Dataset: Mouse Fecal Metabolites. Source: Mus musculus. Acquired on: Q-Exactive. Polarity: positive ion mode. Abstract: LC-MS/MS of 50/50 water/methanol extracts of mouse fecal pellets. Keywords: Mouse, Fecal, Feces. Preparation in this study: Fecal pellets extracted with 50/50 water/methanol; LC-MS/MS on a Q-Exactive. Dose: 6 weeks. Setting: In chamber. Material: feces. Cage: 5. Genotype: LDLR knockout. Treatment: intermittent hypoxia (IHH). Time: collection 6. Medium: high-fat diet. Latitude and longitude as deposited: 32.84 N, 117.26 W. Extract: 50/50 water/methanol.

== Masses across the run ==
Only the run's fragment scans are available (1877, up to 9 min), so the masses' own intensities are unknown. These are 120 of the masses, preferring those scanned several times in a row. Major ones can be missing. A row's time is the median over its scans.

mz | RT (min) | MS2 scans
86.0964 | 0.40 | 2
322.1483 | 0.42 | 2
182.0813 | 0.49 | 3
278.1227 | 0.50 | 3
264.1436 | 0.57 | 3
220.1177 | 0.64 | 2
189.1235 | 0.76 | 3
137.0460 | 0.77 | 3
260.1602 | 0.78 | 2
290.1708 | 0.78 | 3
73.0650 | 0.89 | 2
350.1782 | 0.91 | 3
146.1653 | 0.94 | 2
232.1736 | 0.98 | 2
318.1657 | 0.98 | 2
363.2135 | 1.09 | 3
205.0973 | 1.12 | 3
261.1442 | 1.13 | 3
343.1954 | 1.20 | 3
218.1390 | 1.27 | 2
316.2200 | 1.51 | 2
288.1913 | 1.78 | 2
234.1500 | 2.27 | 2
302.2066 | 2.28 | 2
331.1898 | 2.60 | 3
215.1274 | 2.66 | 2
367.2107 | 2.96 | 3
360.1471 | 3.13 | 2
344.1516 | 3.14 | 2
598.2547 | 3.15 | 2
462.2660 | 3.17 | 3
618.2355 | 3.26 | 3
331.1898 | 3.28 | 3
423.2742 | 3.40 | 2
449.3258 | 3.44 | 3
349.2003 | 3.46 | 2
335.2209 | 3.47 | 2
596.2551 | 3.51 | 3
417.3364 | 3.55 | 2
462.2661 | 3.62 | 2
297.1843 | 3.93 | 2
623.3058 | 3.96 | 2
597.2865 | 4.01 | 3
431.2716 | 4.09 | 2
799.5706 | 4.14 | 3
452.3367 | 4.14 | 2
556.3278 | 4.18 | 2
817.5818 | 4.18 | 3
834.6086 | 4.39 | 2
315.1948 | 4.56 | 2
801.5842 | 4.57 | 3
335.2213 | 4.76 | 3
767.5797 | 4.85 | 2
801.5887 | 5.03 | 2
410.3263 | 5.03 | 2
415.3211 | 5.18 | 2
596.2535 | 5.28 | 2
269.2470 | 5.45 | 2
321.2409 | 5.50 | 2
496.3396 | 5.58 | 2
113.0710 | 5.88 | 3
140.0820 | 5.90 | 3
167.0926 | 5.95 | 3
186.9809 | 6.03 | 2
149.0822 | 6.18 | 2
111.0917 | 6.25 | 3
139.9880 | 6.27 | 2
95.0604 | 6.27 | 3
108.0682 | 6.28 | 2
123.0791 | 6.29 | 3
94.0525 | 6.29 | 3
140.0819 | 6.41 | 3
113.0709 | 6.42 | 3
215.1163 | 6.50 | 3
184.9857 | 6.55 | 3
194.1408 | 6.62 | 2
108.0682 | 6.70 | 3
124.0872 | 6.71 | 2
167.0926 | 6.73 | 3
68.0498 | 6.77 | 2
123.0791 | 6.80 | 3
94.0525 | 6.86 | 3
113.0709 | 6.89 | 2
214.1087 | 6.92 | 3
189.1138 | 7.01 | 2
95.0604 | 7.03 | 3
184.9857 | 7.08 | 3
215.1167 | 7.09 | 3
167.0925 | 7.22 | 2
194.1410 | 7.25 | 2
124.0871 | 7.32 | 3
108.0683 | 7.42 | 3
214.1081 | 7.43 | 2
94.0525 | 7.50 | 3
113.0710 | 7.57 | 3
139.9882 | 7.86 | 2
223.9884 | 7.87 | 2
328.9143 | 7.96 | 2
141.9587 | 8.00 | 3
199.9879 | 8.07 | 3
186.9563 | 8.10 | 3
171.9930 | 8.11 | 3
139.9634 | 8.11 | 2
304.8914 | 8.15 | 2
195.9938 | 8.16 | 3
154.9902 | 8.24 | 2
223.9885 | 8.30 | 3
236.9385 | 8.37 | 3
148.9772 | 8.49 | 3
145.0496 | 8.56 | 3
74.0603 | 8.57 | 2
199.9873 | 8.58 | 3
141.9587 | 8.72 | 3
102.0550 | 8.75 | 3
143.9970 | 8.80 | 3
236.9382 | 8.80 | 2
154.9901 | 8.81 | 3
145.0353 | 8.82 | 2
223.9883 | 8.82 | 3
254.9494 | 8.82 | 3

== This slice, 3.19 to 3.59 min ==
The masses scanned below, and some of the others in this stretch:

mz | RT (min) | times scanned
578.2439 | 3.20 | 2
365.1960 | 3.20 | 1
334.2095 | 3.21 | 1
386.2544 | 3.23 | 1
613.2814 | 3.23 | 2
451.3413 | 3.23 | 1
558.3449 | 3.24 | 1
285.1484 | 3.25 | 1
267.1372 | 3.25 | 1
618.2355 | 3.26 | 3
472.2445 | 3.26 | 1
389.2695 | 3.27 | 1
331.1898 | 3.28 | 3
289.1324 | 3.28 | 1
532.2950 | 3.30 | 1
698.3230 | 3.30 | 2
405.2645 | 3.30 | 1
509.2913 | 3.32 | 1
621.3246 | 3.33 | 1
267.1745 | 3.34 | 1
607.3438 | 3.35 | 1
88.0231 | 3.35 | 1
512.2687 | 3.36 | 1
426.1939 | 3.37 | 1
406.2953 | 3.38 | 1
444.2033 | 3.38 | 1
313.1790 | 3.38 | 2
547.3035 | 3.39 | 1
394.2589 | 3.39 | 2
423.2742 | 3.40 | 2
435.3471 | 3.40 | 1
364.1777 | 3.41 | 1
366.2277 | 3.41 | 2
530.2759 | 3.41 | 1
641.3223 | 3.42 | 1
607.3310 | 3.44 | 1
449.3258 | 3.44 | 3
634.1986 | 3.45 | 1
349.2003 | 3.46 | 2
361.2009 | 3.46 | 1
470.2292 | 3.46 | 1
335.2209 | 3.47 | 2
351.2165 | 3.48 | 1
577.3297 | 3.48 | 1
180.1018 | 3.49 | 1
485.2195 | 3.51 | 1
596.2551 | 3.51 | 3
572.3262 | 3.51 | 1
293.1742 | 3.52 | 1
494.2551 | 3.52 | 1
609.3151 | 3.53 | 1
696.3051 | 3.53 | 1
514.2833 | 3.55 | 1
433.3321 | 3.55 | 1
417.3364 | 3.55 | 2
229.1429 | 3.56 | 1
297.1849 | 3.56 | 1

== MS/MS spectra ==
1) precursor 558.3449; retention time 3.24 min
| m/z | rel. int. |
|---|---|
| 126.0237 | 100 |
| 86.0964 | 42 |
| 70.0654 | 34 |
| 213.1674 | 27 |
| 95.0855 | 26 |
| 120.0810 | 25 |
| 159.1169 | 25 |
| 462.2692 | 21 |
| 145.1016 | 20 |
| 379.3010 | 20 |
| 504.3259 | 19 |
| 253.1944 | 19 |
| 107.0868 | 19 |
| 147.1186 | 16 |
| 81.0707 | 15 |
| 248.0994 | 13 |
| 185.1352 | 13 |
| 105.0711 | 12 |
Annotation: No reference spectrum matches. Formula: undetermined. Small ions: 159.1169 C12H15+, 145.1016 C11H13+, 120.0810 C8H10N+, 105.0711 C8H9+, 95.0855 C7H11+, 86.0964 C5H12N+, 81.0707 C6H9+, 70.0654 C4H8N+.

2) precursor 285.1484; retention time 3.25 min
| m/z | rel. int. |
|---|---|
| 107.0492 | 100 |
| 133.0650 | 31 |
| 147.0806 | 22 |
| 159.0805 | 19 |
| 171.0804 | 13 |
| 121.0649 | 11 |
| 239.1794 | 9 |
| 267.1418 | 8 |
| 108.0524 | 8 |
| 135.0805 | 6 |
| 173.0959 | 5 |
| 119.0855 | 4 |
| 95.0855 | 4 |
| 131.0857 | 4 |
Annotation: The ion is C18H21O3+. Confidence 1.00.
Peak formulas, by exact mass: 173.0959: C12H13O+; 171.0804: C12H11O+; 159.0805: C11H11O+; 147.0806: C10H11O+; 135.0805: C9H11O+; 133.0650: C9H9O+; 131.0857: C10H11+; 121.0649: C8H9O+; 119.0855: C9H11+; 107.0492: C7H7O+; 95.0855: C7H11+

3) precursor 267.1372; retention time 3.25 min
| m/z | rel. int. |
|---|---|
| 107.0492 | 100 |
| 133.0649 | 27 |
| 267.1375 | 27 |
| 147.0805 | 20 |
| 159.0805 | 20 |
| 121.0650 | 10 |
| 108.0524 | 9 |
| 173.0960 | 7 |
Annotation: Ion C18H19O2+, likely [M+H]+ of C18H18O2; structure open. Confidence 0.78.
Ranked candidates for C18H18O2 [M+H]+: 4b,5,6,10b,11,12-hexahydrochrysene-2,8-diol, Oc1ccc2c(c1)CCC1c3ccc(O)cc3CCC21 (8%); Oc1ccc2c(c1)CCC1(C2)Cc2ccc(O)cc2C1 (5%); Oc1ccc2c(c1)CC1(CC2)Cc2ccc(O)cc2C1 (4%); not listed (83%)
Peak formulas, by exact mass: 267.1375: precursor; 173.0960: C12H13O+ (C6H6O lost); 159.0805: C11H11O+; 147.0805: C10H11O+; 133.0649: C9H9O+; 121.0650: C8H9O+; 107.0492: C7H7O+

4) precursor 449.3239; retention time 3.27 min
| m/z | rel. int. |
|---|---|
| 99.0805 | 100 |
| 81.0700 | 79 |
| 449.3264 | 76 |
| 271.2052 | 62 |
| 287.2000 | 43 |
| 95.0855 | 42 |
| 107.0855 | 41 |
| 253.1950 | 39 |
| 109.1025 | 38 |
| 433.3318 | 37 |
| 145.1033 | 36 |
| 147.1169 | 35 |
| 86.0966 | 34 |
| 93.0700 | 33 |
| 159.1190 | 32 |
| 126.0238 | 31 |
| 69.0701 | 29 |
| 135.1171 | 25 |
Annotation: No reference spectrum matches. Formula: undetermined. Small ions: 147.1169 C11H15+, 135.1171 C10H15+, 107.0855 C8H11+, 95.0855 C7H11+, 93.0700 C7H9+, 86.0966 C5H12N+, 81.0700 C6H9+, 69.0701 C5H9+.

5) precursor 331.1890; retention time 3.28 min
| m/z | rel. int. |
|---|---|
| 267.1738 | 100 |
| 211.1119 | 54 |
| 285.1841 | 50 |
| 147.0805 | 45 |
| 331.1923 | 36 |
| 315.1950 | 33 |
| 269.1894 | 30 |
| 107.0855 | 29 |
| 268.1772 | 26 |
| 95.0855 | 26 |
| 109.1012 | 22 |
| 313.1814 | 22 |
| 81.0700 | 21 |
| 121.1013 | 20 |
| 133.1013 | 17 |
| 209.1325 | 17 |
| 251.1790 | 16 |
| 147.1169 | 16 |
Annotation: The ion is C20H27O4+. Confidence 1.00.
Peak formulas, by exact mass: 331.1923: precursor; 313.1814: C20H25O3+ (H2O lost); 285.1841: C19H25O2+ (CH2O2 lost); 269.1894: C19H25O+ (CH2O3 lost); 267.1738: C19H23O+ (CH2O2 + H2O lost); 251.1790: C19H23+ (CH4O4 lost); 211.1119: C15H15O+; 209.1325: C16H17+; 147.1169: C11H15+; 147.0805: C10H11O+; 133.1013: C10H13+; 121.1013: C9H13+; 109.1012: C8H13+; 107.0855: C8H11+; 95.0855: C7H11+; 81.0700: C6H9+

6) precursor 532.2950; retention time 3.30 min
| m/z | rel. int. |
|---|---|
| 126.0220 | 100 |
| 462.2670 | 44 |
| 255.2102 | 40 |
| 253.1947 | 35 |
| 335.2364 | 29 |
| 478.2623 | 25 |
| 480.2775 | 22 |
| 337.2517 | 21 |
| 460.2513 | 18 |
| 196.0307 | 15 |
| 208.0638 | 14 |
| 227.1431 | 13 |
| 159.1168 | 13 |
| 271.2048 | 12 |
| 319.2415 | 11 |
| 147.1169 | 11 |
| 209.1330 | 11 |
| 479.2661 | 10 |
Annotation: Ion C26H46NO8S+, likely [M+H]+ of C26H45NO8S; structure open. Confidence 0.86. Likely class: Steroids and steroid derivatives.
Ranked candidates for C26H45NO8S [M+H]+: CC(CCC(=O)NCCS(=O)(=O)O)C1CCC2(O)C3C(O)CC4CC(O)CC(O)C4(C)C3CCC12C (6%); CC(CCC(=O)NCCS(=O)(=O)O)C1CCC2C3C(O)C(O)C4CC(O)CCC4(C)C3CC(O)C12C (in silico) (5%); CC(CCC(=O)NCCS(=O)(=O)O)C1CCC2C3C(O)CC4C(O)C(O)CCC4(C)C3CC(O)C12C (3%); not listed (86%)
Peak formulas, by exact mass: 478.2623: C26H40NO5S+ (3 H2O lost); 460.2513: C26H38NO4S+; 337.2517: C24H33O+; 335.2364: C24H31O+; 319.2415: C24H31+; 271.2048: C19H27O+; 255.2102: C19H27+; 253.1947: C19H25+; 227.1431: C16H19O+; 209.1330: C16H17+; 208.0638: C7H14NO4S+; 159.1168: C12H15+; 147.1169: C11H15+; 126.0220: C2H8NO3S+

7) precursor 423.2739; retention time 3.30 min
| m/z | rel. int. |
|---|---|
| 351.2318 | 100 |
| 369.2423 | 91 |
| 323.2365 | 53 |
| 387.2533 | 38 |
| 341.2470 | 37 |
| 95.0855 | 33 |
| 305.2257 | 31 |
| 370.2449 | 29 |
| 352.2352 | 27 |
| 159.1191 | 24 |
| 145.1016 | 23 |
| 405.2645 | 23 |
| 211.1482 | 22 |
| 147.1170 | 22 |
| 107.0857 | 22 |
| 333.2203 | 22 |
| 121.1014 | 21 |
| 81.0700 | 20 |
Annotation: Precursor ion composition C24H39O6+; no structure assigned.
Peak formulas, by exact mass: 405.2645: C24H37O5+ (H2O lost); 387.2533: C24H35O4+ (2 H2O lost); 369.2423: C24H33O3+ (3 H2O lost); 351.2318: C24H31O2+; 341.2470: C23H33O2+; 333.2203: C24H29O+; 323.2365: C23H31O+; 305.2257: C23H29+; 211.1482: C16H19+; 147.1170: C11H15+; 145.1016: C11H13+; 121.1014: C9H13+; 107.0857: C8H11+; 95.0855: C7H11+; 81.0700: C6H9+

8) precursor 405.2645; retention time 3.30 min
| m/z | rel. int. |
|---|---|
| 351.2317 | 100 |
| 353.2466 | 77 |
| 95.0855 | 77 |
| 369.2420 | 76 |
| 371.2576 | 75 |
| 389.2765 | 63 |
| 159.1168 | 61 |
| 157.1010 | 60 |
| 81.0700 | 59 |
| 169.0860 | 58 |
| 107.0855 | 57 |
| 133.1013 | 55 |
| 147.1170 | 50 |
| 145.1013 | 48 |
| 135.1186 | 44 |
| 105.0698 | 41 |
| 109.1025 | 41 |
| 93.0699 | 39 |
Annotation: The ion is C24H37O5+. Confidence 0.99.
Peak formulas, by exact mass: 369.2420: C24H33O3+ (2 H2O lost); 351.2317: C24H31O2+ (3 H2O lost); 169.0860: C9H13O3+; 159.1168: C12H15+; 157.1010: C12H13+; 147.1170: C11H15+; 145.1013: C11H13+; 133.1013: C10H13+; 107.0855: C8H11+; 105.0698: C8H9+; 95.0855: C7H11+; 93.0699: C7H9+; 81.0700: C6H9+

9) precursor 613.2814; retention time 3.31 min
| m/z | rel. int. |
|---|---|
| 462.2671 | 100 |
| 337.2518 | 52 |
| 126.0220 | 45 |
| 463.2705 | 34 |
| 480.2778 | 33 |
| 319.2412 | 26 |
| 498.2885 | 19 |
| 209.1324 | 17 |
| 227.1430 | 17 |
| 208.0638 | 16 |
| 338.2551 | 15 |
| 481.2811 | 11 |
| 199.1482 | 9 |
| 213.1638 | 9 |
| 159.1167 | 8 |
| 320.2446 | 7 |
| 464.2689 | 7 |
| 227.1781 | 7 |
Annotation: [M+NH4]+ of C26H45NO10S2; a weak lead is 3-Sulfocholyltaurine, CC(CCC(=O)NCCS(=O)(=O)O)C1CCC2C3C(O)CC4CC(OS(=O)(=O)O)CCC4(C)C3CC(O)C12C or something close to it. Confidence 0.52. Likely class: Steroids and steroid derivatives.
Ranked candidates for C26H45NO10S2 [M+NH4]+: 3-Sulfocholyltaurine, CC(CCC(=O)NCCS(=O)(=O)O)C1CCC2C3C(O)CC4CC(OS(=O)(=O)O)CCC4(C)C3CC(O)C12C (28%); CC(CCC(=O)NCCS(=O)(=O)O)C1CCC2C3C(OS(=O)(=O)O)CC4CC(O)CCC4(C)C3CC(O)C12C (14%); CC(CCC(=O)NCCS(=O)(=O)O)C1CCC2C3C(O)CC4CC(O)CCC4(C)C3CC(OS(=O)(=O)O)C12C (in silico) (3%); not listed (55%)
Peak formulas, by exact mass: 498.2885: C23H48NO6S2+; 480.2778: C22H42NO10+; 462.2671: C22H40NO9+; 227.1781: C17H23+; 227.1430: C16H19O+; 213.1638: C16H21+; 208.0638: C7H14NO4S+; 199.1482: C15H19+; 159.1167: C12H15+; 126.0220: C2H8NO3S+

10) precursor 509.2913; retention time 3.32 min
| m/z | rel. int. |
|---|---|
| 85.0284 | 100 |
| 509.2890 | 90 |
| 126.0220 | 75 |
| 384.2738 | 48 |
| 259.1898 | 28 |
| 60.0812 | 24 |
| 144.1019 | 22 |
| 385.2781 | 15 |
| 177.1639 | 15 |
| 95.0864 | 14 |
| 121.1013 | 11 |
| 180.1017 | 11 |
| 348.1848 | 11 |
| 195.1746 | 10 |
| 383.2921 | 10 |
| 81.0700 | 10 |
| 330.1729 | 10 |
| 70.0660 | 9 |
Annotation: Ion C23H45N2O8S+, likely [M+H]+ of C23H44N2O8S; structure open. Confidence 0.95. Likely class: Fatty Acyls.
Ranked candidates for C23H44N2O8S [M+H]+: C[N+](C)(C)CC(CC(=O)[O-])OC(=O)CCCCCCCCCCCCC(=O)NCCS(=O)(=O)O (in silico) (22%); not listed (78%)
Peak formulas, by exact mass: 509.2890: precursor; 384.2738: C21H38NO5+; 383.2921: C21H39N2O4+; 348.1848: C16H30NO5S+; 330.1729: C16H28NO4S+; 259.1898: C14H27O4+; 195.1746: C13H23O+; 180.1017: C10H14NO2+; 177.1639: C13H21+; 144.1019: C7H14NO2+; 126.0220: C2H8NO3S+; 121.1013: C9H13+; 95.0864: C7H11+; 85.0284: C4H5O2+; 81.0700: C6H9+; 70.0660: C4H8N+; 60.0812: C3H10N+

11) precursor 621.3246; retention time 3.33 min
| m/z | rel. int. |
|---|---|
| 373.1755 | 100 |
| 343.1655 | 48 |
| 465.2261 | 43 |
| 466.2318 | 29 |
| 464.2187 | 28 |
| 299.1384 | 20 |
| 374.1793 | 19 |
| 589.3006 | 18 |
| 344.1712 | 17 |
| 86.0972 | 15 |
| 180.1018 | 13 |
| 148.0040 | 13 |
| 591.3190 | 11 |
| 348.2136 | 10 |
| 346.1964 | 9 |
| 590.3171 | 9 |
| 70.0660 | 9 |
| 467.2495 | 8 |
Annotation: Ion formula probably C34H45N4O7+. Confidence 0.74.
Peak formulas, by exact mass: 591.3190: C33H43N4O6+ (CH2O lost); 589.3006: C33H41N4O6+ (CH4O lost); 467.2495: C22H35N4O7+; 466.2318: C26H32N3O5+; 465.2261: C28H33O6+; 464.2187: C26H30N3O5+; 373.1755: C20H25N2O5+; 348.2136: C15H30N3O6+; 346.1964: C15H28N3O6+; 343.1655: C19H23N2O4+; 299.1384: C17H19N2O3+; 180.1018: C10H14NO2+; 86.0972: C5H12N+; 70.0660: C4H8N+

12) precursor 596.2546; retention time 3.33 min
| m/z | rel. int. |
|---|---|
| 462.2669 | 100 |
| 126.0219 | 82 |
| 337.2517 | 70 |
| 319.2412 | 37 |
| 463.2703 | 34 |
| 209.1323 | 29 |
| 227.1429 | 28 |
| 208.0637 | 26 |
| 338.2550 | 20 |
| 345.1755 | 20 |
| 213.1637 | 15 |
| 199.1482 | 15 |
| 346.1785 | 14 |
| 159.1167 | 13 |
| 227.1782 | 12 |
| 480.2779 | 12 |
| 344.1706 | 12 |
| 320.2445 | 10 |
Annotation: [M+H]+ of C26H45NO10S2; a weak lead is 3-Sulfocholyltaurine, CC(CCC(=O)NCCS(=O)(=O)O)C1CCC2C3C(O)CC4CC(OS(=O)(=O)O)CCC4(C)C3CC(O)C12C or something close to it. Confidence 0.52. Likely class: Steroids and steroid derivatives.
Ranked candidates for C26H45NO10S2 [M+H]+: 3-Sulfocholyltaurine, CC(CCC(=O)NCCS(=O)(=O)O)C1CCC2C3C(O)CC4CC(OS(=O)(=O)O)CCC4(C)C3CC(O)C12C (40%); CC(CCC(=O)NCCS(=O)(=O)O)C1CCC2C3C(OS(=O)(=O)O)CC4CC(O)CCC4(C)C3CC(O)C12C (13%); CC(CCC(=O)NCCS(=O)(=O)O)C1CCC2C3C(OS(=O)(=O)O)C(O)C4CC(O)CCC4(C)C3CCC12C (6%); not listed (41%)
Peak formulas, by exact mass: 462.2669: C22H40NO9+; 337.2517: C24H33O+; 319.2412: C24H31+; 227.1782: C17H23+; 227.1429: C16H19O+; 213.1637: C16H21+; 209.1323: C16H17+; 208.0637: C7H14NO4S+; 199.1482: C15H19+; 159.1167: C12H15+; 126.0219: C2H8NO3S+

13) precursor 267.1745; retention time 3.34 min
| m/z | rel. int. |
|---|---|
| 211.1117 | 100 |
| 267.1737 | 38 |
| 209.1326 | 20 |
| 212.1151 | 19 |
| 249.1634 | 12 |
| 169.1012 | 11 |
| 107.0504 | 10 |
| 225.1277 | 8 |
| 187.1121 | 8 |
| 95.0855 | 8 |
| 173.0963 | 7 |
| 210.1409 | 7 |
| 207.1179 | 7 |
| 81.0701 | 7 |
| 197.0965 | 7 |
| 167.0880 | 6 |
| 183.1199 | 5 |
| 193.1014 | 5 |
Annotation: The ion is C19H23O+. Confidence 0.99.
Peak formulas, by exact mass: 267.1737: precursor; 249.1634: C19H21+ (H2O lost); 225.1277: C16H17O+ (C3H6 lost); 211.1117: C15H15O+ (C4H8 lost); 209.1326: C16H17+ (C3H6O lost); 207.1179: C16H15+ (C3H8O lost); 197.0965: C14H13O+ (C5H10 lost); 193.1014: C15H13+ (C4H10O lost); 187.1121: C13H15O+ (C6H8 lost); 173.0963: C12H13O+ (C7H10 lost); 169.1012: C13H13+ (C6H10O lost); 95.0855: C7H11+; 81.0701: C6H9+

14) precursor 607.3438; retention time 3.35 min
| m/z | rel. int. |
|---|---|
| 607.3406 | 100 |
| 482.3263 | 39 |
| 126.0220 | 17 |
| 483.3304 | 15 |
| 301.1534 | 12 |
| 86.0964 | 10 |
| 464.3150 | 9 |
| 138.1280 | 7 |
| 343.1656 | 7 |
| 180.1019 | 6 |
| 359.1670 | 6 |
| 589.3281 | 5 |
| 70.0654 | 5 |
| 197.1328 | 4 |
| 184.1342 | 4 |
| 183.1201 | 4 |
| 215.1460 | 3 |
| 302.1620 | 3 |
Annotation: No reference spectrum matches. Formula: undetermined. Small ions: 138.1280 C9H16N+, 86.0964 C5H12N+, 70.0654 C4H8N+.

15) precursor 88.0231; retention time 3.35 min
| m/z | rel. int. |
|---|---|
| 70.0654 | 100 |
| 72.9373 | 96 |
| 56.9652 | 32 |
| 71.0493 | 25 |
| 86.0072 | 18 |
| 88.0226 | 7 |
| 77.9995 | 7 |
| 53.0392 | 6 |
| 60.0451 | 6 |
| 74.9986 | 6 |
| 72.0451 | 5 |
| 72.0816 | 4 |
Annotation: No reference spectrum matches. Formula: undetermined.

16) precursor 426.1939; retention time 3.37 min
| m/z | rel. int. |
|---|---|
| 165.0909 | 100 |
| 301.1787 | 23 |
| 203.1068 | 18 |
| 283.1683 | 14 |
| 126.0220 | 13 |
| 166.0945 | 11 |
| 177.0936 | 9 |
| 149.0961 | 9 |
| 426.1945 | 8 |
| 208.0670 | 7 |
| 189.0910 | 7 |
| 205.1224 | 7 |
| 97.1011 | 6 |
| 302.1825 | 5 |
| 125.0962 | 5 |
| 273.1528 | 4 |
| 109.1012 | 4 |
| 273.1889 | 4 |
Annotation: Ion C21H32NO6S+, likely [M+H]+ of C21H31NO6S; structure open. Confidence 0.83.
Peak formulas, by exact mass: 426.1945: precursor; 301.1787: C19H25O3+; 283.1683: C19H23O2+; 273.1889: C15H29O2S+; 273.1528: C14H25O3S+; 205.1224: C13H17O2+; 203.1068: C13H15O2+; 189.0910: C12H13O2+; 177.0936: C8H17O2S+; 165.0909: C10H13O2+; 149.0961: C10H13O+; 126.0220: C2H8NO3S+; 125.0962: C8H13O+; 109.1012: C8H13+; 97.1011: C7H13+

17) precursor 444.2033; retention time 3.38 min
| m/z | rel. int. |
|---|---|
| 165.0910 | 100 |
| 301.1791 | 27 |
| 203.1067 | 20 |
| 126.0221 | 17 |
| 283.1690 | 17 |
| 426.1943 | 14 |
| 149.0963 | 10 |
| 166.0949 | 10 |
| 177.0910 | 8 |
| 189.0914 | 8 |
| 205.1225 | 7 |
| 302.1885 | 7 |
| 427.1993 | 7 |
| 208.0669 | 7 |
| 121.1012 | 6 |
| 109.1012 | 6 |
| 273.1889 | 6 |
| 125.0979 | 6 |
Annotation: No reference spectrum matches. Formula: undetermined. Mass differences fit H2O to 426.1943. Small ions: 121.1012 C9H13+, 109.1012 C8H13+.

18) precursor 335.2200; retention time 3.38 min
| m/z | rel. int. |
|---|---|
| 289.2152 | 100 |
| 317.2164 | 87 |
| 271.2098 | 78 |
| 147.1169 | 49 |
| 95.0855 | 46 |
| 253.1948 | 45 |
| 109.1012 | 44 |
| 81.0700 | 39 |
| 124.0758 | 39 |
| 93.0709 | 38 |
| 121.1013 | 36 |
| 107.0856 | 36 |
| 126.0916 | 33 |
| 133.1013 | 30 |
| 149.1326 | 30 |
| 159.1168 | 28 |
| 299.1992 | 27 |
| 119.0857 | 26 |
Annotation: Ion C20H31O4+, likely [M+H]+ of C20H30O4; structure open. Confidence 0.82.
Ranked candidates for C20H30O4 [M+H]+: C=CC1(C)CC(O)C2(CCC3C(C)(C(=O)O)CCCC3(C)C2=O)C1 (10%); Agathic acid, C=C1CCC2C(C)(C(=O)O)CCCC2(C)C1CCC(C)=CC(=O)O (6%); not listed (84%)
Peak formulas, by exact mass: 299.1992: C20H27O2+ (2 H2O lost); 289.2152: C19H29O2+ (CH2O2 lost); 253.1948: C19H25+; 159.1168: C12H15+; 149.1326: C11H17+; 147.1169: C11H15+; 133.1013: C10H13+; 121.1013: C9H13+; 119.0857: C9H11+; 109.1012: C8H13+; 107.0856: C8H11+; 95.0855: C7H11+; 93.0709: C7H9+; 81.0700: C6H9+

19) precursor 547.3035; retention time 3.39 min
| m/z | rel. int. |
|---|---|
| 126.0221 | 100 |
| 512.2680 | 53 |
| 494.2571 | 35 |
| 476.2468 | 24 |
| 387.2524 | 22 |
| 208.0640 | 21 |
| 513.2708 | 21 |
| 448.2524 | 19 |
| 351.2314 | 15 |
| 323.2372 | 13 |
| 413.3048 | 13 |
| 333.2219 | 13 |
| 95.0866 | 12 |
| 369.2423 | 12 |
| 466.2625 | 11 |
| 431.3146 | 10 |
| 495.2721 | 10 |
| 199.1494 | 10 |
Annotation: Ion formula probably C26H47N2O8S+. Another ion of the same compound would help confirm this. Confidence 0.76.
Peak formulas, by exact mass: 512.2680: C26H42NO7S+ (H2O + NH3 lost); 495.2721: C22H43N2O8S+ (C4H4 lost); 494.2571: C26H40NO6S+ (2 H2O + NH3 lost); 476.2468: C26H38NO5S+; 466.2625: C25H40NO5S+; 448.2524: C25H38NO4S+; 431.3146: C22H43N2O6+; 387.2524: C24H35O4+; 208.0640: C7H14NO4S+; 199.1494: C15H19+; 126.0221: C2H8NO3S+; 95.0866: C7H11+

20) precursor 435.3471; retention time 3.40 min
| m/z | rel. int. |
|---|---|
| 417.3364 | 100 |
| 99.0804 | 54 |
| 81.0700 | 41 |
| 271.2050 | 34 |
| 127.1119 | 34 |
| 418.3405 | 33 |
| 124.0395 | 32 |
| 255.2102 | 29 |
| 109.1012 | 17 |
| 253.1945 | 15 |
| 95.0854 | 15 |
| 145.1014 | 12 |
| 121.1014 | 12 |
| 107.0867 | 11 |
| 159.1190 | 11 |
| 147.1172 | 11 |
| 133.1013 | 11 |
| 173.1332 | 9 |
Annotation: Ion C27H47O4+, likely [M+H]+ of C27H46O4; structure open. Confidence 0.83. Likely class: Steroids and steroid derivatives.
Peak formulas, by exact mass: 417.3364: C27H45O3+ (H2O lost); 173.1332: C13H17+; 147.1172: C11H15+; 145.1014: C11H13+; 133.1013: C10H13+; 127.1119: C8H15O+; 121.1014: C9H13+; 109.1012: C8H13+; 99.0804: C6H11O+; 95.0854: C7H11+; 81.0700: C6H9+

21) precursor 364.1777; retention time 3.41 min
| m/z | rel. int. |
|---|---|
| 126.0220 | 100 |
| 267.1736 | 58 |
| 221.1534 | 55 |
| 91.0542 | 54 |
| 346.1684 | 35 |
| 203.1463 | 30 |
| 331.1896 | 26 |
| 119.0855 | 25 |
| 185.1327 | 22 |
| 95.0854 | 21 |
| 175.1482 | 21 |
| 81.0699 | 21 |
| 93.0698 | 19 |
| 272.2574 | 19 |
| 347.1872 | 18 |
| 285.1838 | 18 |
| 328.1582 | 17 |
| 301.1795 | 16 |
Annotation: Tentatively the lipid FA 14:2;O2 amide of taurine (C16H29NO6S, [M+H]+). Confidence 0.67.
Peak formulas, by exact mass: 346.1684: C16H28NO5S+ (H2O lost); 328.1582: C16H26NO4S+ (2 H2O lost); 221.1534: C14H21O2+; 203.1463: C11H23OS+; 185.1327: C14H17+; 175.1482: C13H19+; 126.0220: C2H8NO3S+; 119.0855: C9H11+; 95.0854: C7H11+; 93.0698: C7H9+; 91.0542: C7H7+; 81.0699: C6H9+

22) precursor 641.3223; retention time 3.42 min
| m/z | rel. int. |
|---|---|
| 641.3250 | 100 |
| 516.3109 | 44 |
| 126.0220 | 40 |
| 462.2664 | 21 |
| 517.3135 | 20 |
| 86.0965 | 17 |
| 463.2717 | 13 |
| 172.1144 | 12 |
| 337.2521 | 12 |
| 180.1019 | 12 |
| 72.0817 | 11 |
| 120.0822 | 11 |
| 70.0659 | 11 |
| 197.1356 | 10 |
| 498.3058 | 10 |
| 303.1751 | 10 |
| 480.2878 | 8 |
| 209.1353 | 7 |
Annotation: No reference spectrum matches. Formula: undetermined. Small ions: 86.0965 C5H12N+, 72.0817 C4H10N+, 70.0659 C4H8N+.

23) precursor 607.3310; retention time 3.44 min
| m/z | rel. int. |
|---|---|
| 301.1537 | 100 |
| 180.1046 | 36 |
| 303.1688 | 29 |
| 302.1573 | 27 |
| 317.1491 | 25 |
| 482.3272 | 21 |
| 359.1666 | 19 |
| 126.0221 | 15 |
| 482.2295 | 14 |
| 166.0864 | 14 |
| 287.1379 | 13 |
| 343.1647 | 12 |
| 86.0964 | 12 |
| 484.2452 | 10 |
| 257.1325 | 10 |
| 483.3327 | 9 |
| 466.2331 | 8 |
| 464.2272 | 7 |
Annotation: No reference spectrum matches. Formula: undetermined. Small ions: 86.0964 C5H12N+.

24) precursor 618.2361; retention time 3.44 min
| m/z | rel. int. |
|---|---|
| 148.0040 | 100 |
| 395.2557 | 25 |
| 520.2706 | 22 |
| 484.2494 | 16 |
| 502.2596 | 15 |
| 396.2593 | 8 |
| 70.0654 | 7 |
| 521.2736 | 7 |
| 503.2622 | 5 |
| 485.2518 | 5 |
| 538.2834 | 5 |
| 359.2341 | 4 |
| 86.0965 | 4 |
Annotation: [M+Na]+ of C26H45NO10S2; a weak lead is 3-Sulfocholyltaurine, CC(CCC(=O)NCCS(=O)(=O)O)C1CCC2C3C(O)CC4CC(OS(=O)(=O)O)CCC4(C)C3CC(O)C12C or something close to it. Confidence 0.52. Likely class: Steroids and steroid derivatives.
Ranked candidates for C26H45NO10S2 [M+Na]+: 3-Sulfocholyltaurine, CC(CCC(=O)NCCS(=O)(=O)O)C1CCC2C3C(O)CC4CC(OS(=O)(=O)O)CCC4(C)C3CC(O)C12C (14%); CC(CCC(=O)NCCS(=O)(=O)O)C1CCC2C3C(OS(=O)(=O)O)CC4CC(O)CCC4(C)C3CC(O)C12C (9%); CC(CCC(=O)NCCS(=O)(=O)O)C1CCC2C3C(OS(=O)(=O)O)C(O)C4CC(O)CCC4(C)C3CCC12C (7%); not listed (70%)
Peak formulas, by exact mass: 538.2834: C26H45NNaO7S+ (SO3 lost); 520.2706: C26H43NNaO6S+ (H2O4S lost); 86.0965: C5H12N+; 70.0654: C4H8N+

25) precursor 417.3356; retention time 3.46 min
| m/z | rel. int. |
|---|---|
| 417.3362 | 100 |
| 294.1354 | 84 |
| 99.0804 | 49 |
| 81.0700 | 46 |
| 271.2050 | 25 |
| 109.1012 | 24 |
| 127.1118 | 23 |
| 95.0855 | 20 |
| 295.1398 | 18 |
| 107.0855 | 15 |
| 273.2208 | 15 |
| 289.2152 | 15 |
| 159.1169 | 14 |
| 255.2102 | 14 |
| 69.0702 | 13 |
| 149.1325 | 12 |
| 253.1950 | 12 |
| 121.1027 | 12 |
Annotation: The ion is C27H45O3+. Confidence 0.92. Likely class: Steroids and steroid derivatives.
Peak formulas, by exact mass: 417.3362: precursor; 289.2152: C19H29O2+; 273.2208: C19H29O+; 271.2050: C19H27O+; 255.2102: C19H27+; 159.1169: C12H15+; 149.1325: C11H17+; 127.1118: C8H15O+; 109.1012: C8H13+; 107.0855: C8H11+; 99.0804: C6H11O+; 95.0855: C7H11+; 81.0700: C6H9+; 69.0702: C5H9+

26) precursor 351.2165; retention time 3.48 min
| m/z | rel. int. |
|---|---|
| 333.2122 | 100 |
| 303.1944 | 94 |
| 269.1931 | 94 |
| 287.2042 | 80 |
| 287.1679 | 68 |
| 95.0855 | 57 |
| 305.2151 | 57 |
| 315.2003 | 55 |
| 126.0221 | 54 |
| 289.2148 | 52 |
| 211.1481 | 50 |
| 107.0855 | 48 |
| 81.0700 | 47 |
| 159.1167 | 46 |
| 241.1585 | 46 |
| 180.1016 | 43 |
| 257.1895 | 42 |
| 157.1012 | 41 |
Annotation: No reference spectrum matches. Formula: undetermined. Small ions: 159.1167 C12H15+, 157.1012 C12H13+, 107.0855 C8H11+, 95.0855 C7H11+, 81.0700 C6H9+.

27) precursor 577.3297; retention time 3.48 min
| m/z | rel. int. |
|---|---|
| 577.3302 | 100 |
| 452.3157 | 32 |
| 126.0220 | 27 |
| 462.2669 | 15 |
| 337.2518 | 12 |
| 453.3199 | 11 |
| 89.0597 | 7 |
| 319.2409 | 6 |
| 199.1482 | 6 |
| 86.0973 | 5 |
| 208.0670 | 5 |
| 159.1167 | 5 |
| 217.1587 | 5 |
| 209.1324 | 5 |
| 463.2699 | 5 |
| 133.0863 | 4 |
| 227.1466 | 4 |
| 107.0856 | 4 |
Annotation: Ion formula probably C31H49N2O6S+. Confidence 0.76. Likely class: Steroids and steroid derivatives.
Peak formulas, by exact mass: 577.3302: precursor; 452.3157: C29H42NO3+; 227.1466: C13H23OS+; 217.1587: C15H21O+; 208.0670: C10H12N2OS+•; 199.1482: C15H19+; 159.1167: C12H15+; 126.0220: C2H8NO3S+; 107.0856: C8H11+; 86.0973: C5H12N+

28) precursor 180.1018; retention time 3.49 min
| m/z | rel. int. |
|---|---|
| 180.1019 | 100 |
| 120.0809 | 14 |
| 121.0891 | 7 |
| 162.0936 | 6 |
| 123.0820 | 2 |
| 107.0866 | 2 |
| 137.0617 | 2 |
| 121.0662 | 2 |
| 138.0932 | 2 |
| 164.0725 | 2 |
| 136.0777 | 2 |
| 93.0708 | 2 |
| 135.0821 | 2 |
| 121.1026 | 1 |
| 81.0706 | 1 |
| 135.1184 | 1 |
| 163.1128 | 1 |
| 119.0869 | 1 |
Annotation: Ion C10H14NO2+, likely [M+H]+ of C10H13NO2; structure open. This scan alone may not settle the call. Confidence 0.79.
Peak formulas, by exact mass: 180.1019: precursor; 121.0891: C8H11N+•; 120.0809: C8H10N+ (C2H4O2 lost); 107.0866: C8H11+ (C2H3NO2 lost); 93.0708: C7H9+ (C3H5NO2 lost); 81.0706: C6H9+ (C4H5NO2 lost)

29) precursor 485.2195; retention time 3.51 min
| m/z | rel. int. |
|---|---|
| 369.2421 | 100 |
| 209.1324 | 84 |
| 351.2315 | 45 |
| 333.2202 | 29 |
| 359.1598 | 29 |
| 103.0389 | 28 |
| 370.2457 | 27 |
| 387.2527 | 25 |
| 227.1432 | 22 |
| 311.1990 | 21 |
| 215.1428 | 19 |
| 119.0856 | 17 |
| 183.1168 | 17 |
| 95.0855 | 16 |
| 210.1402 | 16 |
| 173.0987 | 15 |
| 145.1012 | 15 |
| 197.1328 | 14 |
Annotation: Ion C24H37O8S+, likely [M+H]+ of C24H36O8S; structure open. Confidence 0.87. Likely class: Steroids and steroid derivatives.
Peak formulas, by exact mass: 387.2527: C24H35O4+ (H2O4S lost); 311.1990: C21H27O2+; 227.1432: C16H19O+; 215.1428: C15H19O+; 210.1402: C16H18+•; 209.1324: C16H17+; 197.1328: C15H17+; 183.1168: C14H15+; 173.0987: C9H17OS+; 145.1012: C11H13+; 119.0856: C9H11+; 103.0389: C4H7O3+; 95.0855: C7H11+

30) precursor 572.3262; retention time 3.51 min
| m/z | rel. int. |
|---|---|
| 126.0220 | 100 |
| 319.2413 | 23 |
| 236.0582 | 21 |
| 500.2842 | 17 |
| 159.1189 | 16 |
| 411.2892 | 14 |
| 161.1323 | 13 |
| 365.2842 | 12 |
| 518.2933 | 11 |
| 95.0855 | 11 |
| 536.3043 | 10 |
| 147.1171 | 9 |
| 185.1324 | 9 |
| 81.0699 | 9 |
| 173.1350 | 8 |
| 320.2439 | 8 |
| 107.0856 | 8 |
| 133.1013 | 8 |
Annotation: Ion C29H50NO8S+, likely [M+H]+ of C29H49NO8S; structure open. Confidence 0.75. Likely class: Steroids and steroid derivatives.
Peak formulas, by exact mass: 536.3043: C29H46NO6S+ (2 H2O lost); 518.2933: C29H44NO5S+ (3 H2O lost); 500.2842: C29H42NO4S+; 411.2892: C27H39O3+; 365.2842: C26H37O+; 236.0582: C8H14NO5S+; 185.1324: C14H17+; 173.1350: C10H21S+; 161.1323: C12H17+; 147.1171: C11H15+; 133.1013: C10H13+; 126.0220: C2H8NO3S+; 107.0856: C8H11+; 95.0855: C7H11+; 81.0699: C6H9+

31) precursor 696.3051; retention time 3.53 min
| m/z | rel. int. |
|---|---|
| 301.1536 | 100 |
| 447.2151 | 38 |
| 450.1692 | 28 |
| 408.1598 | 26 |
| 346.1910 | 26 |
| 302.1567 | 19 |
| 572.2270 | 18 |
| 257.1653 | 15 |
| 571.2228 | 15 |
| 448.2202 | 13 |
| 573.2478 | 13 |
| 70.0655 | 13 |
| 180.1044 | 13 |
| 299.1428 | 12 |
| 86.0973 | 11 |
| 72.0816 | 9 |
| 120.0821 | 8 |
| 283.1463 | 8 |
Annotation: Ion C35H46N5O8S+, likely [M+H]+ of C35H45N5O8S; structure open. Confidence 0.81. Likely class: Tetrapyrroles and derivatives.
Peak formulas, by exact mass: 572.2270: C33H34NO8+; 257.1653: C16H21N2O+; 180.1044: C7H18NO2S+; 86.0973: C5H12N+; 72.0816: C4H10N+; 70.0655: C4H8N+

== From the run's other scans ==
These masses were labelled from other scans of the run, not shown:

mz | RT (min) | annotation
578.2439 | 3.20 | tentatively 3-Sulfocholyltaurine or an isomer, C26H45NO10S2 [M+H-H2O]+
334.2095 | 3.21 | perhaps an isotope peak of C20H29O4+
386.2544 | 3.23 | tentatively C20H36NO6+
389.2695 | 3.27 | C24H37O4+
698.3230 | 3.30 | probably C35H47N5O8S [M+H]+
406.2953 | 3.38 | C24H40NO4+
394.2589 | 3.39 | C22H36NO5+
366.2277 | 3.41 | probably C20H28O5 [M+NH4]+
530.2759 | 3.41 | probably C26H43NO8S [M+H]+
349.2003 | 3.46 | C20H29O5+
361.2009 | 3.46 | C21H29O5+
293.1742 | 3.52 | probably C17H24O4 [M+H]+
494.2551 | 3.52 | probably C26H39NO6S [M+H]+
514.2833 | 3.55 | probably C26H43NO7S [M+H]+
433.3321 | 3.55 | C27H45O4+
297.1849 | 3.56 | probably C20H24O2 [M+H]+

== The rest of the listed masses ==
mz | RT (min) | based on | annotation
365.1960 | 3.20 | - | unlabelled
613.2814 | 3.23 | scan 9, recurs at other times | tentatively 3-Sulfocholyltaurine or an isomer, C26H45NO10S2 [M+NH4]+ (perhaps background, or a peak's tail)
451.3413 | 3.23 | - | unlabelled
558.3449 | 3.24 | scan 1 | unlabelled
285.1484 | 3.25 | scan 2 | C18H21O3+
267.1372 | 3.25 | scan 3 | probably C18H18O2 [M+H]+
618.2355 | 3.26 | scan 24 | tentatively 3-Sulfocholyltaurine or an isomer, C26H45NO10S2 [M+Na]+
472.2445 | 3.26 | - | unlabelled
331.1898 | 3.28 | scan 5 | C20H27O4+
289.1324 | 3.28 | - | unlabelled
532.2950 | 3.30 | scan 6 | probably C26H45NO8S [M+H]+
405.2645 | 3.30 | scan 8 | C24H37O5+
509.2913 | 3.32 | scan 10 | probably C23H44N2O8S [M+H]+
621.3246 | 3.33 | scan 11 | tentatively C34H45N4O7+
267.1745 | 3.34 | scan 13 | C19H23O+
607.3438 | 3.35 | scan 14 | unlabelled
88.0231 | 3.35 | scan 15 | unlabelled
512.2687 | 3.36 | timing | probably [M+H-H2O]+ of the molecule that gives 530.2759 (C26H43NO8S)
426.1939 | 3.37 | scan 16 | probably C21H31NO6S [M+H]+
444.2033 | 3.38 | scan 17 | unlabelled
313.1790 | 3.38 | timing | probably [M+H-2H2O]+ of the molecule that gives 366.2277 (C20H28O5)
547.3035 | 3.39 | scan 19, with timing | probably [M+NH4]+ of the molecule that gives 530.2759 (C26H43NO8S)
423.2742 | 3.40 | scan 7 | C24H39O6+
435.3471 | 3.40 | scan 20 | probably C27H46O4 [M+H]+
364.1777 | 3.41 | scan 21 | tentatively FA 14:2;O2 amide of taurine, C16H29NO6S [M+H]+
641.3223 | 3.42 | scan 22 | unlabelled
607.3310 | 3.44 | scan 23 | unlabelled
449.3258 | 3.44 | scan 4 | unlabelled
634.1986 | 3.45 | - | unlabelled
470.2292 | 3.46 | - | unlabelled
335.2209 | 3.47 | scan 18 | probably C20H30O4 [M+H]+
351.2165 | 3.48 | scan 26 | unlabelled
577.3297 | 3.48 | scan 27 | tentatively C31H49N2O6S+
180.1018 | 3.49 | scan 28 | probably C10H13NO2 [M+H]+
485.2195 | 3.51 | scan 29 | probably C24H36O8S [M+H]+
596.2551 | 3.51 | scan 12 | tentatively 3-Sulfocholyltaurine or an isomer, C26H45NO10S2 [M+H]+
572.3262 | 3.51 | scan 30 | probably C29H49NO8S [M+H]+
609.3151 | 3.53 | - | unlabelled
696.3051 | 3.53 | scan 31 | probably C35H45N5O8S [M+H]+
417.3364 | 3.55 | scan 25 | C27H45O3+
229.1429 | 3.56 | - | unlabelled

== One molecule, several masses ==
- At 3.41 min, 2 masses probably come from one molecule, C20H28O5: 366.2277 [M+NH4]+ and 313.1790 [M+H-2H2O]+.
- At 3.41 min, 3 masses probably come from one molecule, C26H43NO8S: 530.2759 [M+H]+, 547.3035 [M+NH4]+ and 512.2687 [M+H-H2O]+.